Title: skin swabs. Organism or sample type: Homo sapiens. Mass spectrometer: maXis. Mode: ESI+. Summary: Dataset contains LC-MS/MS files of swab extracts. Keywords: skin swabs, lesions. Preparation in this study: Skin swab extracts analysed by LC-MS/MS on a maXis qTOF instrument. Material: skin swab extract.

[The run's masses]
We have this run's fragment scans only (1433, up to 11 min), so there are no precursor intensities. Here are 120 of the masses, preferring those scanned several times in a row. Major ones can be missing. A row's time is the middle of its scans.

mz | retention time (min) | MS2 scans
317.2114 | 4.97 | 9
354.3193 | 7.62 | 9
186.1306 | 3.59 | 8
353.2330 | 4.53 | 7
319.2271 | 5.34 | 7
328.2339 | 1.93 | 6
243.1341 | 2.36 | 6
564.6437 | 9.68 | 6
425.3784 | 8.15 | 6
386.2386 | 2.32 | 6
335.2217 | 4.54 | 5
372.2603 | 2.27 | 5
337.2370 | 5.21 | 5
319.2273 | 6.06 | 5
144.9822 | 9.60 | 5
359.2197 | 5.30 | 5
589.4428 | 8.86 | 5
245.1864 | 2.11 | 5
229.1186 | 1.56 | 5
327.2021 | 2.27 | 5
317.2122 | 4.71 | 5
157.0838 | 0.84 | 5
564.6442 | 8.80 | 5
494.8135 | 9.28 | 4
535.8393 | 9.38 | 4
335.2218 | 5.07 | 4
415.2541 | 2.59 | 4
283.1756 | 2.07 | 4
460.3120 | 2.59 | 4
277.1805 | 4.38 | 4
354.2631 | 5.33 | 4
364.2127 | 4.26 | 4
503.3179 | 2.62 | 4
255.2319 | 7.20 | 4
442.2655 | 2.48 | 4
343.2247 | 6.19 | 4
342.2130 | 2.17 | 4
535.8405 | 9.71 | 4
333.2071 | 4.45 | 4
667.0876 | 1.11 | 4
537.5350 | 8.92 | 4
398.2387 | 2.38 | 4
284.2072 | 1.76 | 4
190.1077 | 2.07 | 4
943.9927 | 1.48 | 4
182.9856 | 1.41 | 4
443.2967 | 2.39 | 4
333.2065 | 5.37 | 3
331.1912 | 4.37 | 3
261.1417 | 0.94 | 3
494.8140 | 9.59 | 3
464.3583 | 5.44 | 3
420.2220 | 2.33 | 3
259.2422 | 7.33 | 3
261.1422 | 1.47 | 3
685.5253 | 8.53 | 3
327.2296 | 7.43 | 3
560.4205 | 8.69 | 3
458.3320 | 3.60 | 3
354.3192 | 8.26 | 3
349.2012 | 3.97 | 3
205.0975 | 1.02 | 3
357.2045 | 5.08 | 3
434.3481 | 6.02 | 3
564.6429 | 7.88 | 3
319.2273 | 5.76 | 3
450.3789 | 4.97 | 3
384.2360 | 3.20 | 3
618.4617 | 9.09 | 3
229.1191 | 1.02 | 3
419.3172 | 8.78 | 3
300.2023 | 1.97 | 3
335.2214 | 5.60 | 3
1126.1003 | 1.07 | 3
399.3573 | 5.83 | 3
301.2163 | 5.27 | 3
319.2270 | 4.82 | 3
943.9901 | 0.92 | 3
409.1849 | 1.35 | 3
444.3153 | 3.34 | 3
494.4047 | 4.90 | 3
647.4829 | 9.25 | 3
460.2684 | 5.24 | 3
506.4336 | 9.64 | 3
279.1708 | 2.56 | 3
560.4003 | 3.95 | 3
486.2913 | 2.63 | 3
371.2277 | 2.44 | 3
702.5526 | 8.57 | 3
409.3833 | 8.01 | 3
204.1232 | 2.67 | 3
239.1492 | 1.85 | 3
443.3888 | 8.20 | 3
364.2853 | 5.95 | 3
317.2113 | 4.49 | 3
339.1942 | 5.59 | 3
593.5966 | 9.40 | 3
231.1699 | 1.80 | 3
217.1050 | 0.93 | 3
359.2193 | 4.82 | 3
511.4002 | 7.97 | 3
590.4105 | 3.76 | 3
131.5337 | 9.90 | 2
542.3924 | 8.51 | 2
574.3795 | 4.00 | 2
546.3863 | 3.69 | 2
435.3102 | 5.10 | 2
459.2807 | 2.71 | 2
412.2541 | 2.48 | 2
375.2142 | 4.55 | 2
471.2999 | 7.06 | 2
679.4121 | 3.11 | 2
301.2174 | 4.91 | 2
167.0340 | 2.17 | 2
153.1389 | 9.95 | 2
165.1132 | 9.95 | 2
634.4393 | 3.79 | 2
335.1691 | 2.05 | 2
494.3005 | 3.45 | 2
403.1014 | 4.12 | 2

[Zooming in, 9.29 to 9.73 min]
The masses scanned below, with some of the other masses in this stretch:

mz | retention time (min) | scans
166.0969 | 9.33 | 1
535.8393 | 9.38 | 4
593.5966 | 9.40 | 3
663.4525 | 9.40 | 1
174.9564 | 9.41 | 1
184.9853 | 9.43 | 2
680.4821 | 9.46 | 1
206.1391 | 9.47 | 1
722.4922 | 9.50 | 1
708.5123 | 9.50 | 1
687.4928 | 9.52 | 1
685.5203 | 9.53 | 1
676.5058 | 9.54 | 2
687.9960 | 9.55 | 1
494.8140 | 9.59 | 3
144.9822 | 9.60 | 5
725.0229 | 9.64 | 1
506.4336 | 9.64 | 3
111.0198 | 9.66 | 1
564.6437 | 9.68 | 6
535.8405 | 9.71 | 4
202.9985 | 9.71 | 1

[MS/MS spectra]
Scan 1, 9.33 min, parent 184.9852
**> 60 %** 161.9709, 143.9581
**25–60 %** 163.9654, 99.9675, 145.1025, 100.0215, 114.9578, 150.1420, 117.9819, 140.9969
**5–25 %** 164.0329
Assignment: Reads as inorganic or metal-containing ion. A better scan would help confirm this.

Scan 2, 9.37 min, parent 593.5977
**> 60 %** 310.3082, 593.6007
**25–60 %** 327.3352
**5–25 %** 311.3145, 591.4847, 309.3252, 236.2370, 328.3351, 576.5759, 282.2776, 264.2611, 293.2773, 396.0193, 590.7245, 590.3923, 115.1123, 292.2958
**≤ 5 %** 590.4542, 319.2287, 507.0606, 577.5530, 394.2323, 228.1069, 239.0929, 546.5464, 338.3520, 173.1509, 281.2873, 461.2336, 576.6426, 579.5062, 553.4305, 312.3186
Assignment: Best ion formula, uncertain: C38H77N2O2+. Likely class: Fatty Acyls.
Peak formulas, by exact mass: 115.1123 C7H15O+; 236.2370 C16H30N+; 282.2776 C18H36NO+; 309.3252 C20H41N2+; 310.3082 C20H40NO+; 327.3352 C20H43N2O+; 576.5759 C38H74NO2+ (loss of NH3); 593.6007 precursor
Possible structures for C38H76N2O2 [M+H]+ (probability): CCCCCCCCCCCCCCCCCC(=O)NCCNC(=O)CCCCCCCCCCCCCCCCC (0.44); CC(C)CCCCCCCCCCCCCCC(=O)NCCNC(=O)CCCCCCCCCCCCCCC(C)C (0.06); something else (0.50)

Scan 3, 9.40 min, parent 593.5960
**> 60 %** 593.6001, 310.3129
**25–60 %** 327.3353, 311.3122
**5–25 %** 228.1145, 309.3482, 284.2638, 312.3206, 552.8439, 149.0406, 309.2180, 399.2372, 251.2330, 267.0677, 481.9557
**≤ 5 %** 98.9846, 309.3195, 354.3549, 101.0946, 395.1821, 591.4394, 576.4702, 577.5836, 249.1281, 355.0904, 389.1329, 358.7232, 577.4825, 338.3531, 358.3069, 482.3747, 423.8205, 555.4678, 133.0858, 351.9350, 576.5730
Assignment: Best ion formula, uncertain: C38H77N2O2+.
Peak formulas, by exact mass: 101.0946 C6H13O+; 309.3482 C22H45+; 310.3129 C20H40NO+; 327.3353 C20H43N2O+; 576.5730 C38H74NO2+ (loss of NH3); 593.6001 precursor
Possible structures for C38H76N2O2 [M+H]+ (probability): CCCCCCCCCCCCCCCCCC(=O)NCCNC(=O)CCCCCCCCCCCCCCCCC (0.38); CC(C)CCCCCCCCCCCCCCC(=O)NCCNC(=O)CCCCCCCCCCCCCCC(C)C (0.04); something else (0.58)

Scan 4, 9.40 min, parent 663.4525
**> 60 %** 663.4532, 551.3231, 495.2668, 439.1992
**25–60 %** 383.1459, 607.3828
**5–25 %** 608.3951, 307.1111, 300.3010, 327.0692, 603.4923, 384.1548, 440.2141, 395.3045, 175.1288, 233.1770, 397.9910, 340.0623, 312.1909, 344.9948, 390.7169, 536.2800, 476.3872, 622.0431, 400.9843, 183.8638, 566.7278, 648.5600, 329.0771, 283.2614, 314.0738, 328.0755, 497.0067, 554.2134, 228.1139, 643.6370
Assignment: C42H64O4P+; most likely C42H63O4P as [M+H]+. No structure assigned. Likely class: Organic phosphoric acids and derivatives.
Peak formulas, by exact mass: 439.1992 C26H32O4P+; 495.2668 C30H40O4P+; 551.3231 C34H48O4P+; 663.4532 precursor
Possible structures for C42H63O4P [M+H]+ (probability): Tris(2,4-di-tert-butylphenyl)phosphate, CC(C)(C)c1ccc(OP(=O)(Oc2ccc(C(C)(C)C)cc2C(C)(C)C)Oc2ccc(C(C)(C)C)cc2C(C)(C)C)c(C(C)(C)C)c1 (0.14); something else (0.86)

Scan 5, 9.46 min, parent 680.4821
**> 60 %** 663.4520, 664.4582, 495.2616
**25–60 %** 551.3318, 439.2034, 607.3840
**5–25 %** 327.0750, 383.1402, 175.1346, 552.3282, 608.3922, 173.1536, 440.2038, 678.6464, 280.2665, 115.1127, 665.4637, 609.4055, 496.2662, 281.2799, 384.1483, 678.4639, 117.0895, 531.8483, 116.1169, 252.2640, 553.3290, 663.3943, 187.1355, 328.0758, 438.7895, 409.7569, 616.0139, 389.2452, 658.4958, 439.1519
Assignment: Appears at about the same time as scan 4, and together they fit one molecule, C42H63O4P, as [M+H]+ there and [M+NH4]+ here. That would make the ion C42H67NO4P+.
Peak formulas, by exact mass: 115.1127 C7H15O+; 327.0750 C18H16O4P+; 383.1402 C22H24O4P+; 439.2034 C26H32O4P+; 495.2616 C30H40O4P+; 551.3318 C34H48O4P+; 552.3282 C33H47NO4P+; 607.3840 C38H56O4P+ (loss of C4H11N); 608.3922 C37H55NO4P+ (loss of C5H12); 609.4055 C38H58O4P+ (loss of C4H9N); 663.4520 C42H64O4P+ (loss of NH3)

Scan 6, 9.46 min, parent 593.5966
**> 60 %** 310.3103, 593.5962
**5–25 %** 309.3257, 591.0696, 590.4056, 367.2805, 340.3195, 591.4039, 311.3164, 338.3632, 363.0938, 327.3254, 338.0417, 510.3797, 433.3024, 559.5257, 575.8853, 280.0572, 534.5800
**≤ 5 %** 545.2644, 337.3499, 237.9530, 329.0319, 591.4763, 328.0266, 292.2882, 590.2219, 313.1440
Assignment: Best ion formula, uncertain: C38H77N2O2+.
Peak formulas, by exact mass: 309.3257 C20H41N2+; 310.3103 C20H40NO+; 327.3254 C21H43O2+; 340.3195 C21H42NO2+; 593.5962 precursor
Possible structures for C38H76N2O2 [M+H]+ (probability): CCCCCCCCCCCCCCCCCC(=O)NCCNC(=O)CCCCCCCCCCCCCCCCC (0.38); CC(C)CCCCCCCCCCCCCCC(=O)NCCNC(=O)CCCCCCCCCCCCCCC(C)C (0.08); something else (0.54)

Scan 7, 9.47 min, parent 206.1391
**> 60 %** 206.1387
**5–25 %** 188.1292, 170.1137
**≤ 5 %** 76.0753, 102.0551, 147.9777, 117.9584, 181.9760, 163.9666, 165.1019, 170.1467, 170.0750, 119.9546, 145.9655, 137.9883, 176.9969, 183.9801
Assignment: [M+H]+ of C9H19NO4; a weak lead is Dexpanthenol, CC(C)(CO)C(O)C(=O)NCCCO or something close to it. A better scan would help confirm this.
Peak formulas, by exact mass: 76.0753 C3H10NO+; 102.0551 C4H8NO2+; 188.1292 C9H18NO3+ (loss of H2O); 206.1387 precursor
Possible structures for C9H19NO4 [M+H]+ (probability): Dexpanthenol, CC(C)(CO)C(O)C(=O)NCCCO (0.45); CC(NCCCCCC(=O)O)C(O)O (0.13); CCCC(O)C1NC(CO)C(O)C1O (0.05); something else (0.37)

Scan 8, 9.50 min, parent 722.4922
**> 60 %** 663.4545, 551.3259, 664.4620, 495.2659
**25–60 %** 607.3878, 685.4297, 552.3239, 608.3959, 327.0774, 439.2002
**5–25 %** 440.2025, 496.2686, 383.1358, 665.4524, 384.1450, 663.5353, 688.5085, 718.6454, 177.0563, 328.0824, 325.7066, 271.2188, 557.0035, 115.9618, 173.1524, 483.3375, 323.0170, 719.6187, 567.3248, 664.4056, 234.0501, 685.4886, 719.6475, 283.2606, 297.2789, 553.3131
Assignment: Best ion formula, uncertain: C44H69NO5P+.
Peak formulas, by exact mass: 173.1524 C10H21O2+; 234.0501 C8H13NO5P+; 283.2606 C18H35O2+; 297.2789 C19H37O2+; 383.1358 C22H24O4P+; 439.2002 C26H32O4P+; 440.2025 C25H31NO4P+; 495.2659 C30H40O4P+; 551.3259 C34H48O4P+; 552.3239 C33H47NO4P+; 553.3131 C33H46O5P+; 567.3248 C34H48O5P+; 607.3878 C38H56O4P+; 663.4545 C42H64O4P+ (loss of C2H5NO); 664.4056 C40H59NO5P+ (loss of C4H10)

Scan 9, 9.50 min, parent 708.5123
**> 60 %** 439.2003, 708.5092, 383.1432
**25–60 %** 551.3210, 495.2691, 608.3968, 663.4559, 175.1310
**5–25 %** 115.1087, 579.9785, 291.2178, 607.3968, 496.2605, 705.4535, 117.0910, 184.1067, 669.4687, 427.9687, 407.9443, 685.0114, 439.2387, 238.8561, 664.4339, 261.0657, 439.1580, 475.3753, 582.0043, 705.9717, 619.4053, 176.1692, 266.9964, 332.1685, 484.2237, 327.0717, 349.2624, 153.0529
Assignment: Neutral losses: C2H7N to 663.4559. No formula scored well. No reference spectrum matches.

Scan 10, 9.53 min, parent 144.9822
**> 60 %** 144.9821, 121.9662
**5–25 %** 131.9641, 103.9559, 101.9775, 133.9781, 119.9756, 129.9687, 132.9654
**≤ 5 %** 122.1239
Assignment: Reads as inorganic or metal-containing ion.

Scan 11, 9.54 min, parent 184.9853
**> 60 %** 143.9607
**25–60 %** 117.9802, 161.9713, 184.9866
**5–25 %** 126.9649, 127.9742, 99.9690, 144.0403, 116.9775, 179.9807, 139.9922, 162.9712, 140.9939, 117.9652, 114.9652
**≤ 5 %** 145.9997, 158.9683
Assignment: Reads as inorganic or metal-containing ion.

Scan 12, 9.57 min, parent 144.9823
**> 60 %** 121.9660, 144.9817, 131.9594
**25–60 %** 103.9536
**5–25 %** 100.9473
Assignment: Reads as inorganic or metal-containing ion.

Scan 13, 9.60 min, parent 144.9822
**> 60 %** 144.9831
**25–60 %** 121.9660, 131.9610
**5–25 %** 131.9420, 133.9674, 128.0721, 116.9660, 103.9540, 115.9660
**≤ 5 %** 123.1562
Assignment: Best ion formula, uncertain: C5H2N2NaS+. A better scan would help confirm this. Some main peaks are unassigned, so the spectrum may be mixed.

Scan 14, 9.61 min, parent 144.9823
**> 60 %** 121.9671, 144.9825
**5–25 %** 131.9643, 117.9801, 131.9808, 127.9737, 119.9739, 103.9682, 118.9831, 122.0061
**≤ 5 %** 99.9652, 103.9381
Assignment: Best ion formula, uncertain: C5H2N2NaS+. A better scan would help confirm this. Some main peaks are unassigned, so the spectrum may be mixed.

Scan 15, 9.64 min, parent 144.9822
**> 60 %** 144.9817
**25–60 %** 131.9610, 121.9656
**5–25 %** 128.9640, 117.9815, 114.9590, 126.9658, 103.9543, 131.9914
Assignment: Best ion formula, uncertain: C5H2N2NaS+. A better scan would help confirm this.

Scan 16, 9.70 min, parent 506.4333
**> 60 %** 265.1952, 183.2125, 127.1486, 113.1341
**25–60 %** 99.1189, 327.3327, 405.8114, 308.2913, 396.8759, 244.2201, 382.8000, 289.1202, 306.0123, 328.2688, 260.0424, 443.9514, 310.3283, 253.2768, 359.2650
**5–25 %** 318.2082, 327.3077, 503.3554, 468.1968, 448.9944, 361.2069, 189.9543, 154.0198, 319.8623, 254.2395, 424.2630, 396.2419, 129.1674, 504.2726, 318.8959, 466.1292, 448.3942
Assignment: Small ions: 127.1486 C9H19+, 113.1341 C8H17+. No formula scored well. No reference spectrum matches.

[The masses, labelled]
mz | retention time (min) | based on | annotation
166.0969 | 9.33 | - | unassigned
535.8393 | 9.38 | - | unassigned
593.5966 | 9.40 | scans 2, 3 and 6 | tentatively C38H77N2O2+
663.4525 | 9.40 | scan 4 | probably C42H63O4P [M+H]+
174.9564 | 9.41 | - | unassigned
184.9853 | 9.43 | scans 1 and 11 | probably an inorganic or metal-containing ion
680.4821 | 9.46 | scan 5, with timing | probably [M+NH4]+ of the molecule that gives 663.4525 (C42H63O4P)
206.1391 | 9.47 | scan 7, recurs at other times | tentatively Dexpanthenol or an isomer, C9H19NO4 [M+H]+ (perhaps background, or a peak's tail)
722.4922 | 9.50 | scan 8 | tentatively C44H69NO5P+
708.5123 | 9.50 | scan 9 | unassigned
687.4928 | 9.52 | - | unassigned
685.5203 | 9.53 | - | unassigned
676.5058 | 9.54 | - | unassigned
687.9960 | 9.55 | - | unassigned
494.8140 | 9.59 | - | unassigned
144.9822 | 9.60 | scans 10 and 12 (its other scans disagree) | probably an inorganic or metal-containing ion
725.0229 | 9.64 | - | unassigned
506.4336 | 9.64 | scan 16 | unassigned
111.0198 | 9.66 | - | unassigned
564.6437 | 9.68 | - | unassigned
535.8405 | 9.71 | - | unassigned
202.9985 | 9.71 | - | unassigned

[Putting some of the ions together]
- At 9.40 min, 2 masses probably come from one molecule, C42H63O4P: 663.4525 [M+H]+ and 680.4821 [M+NH4]+.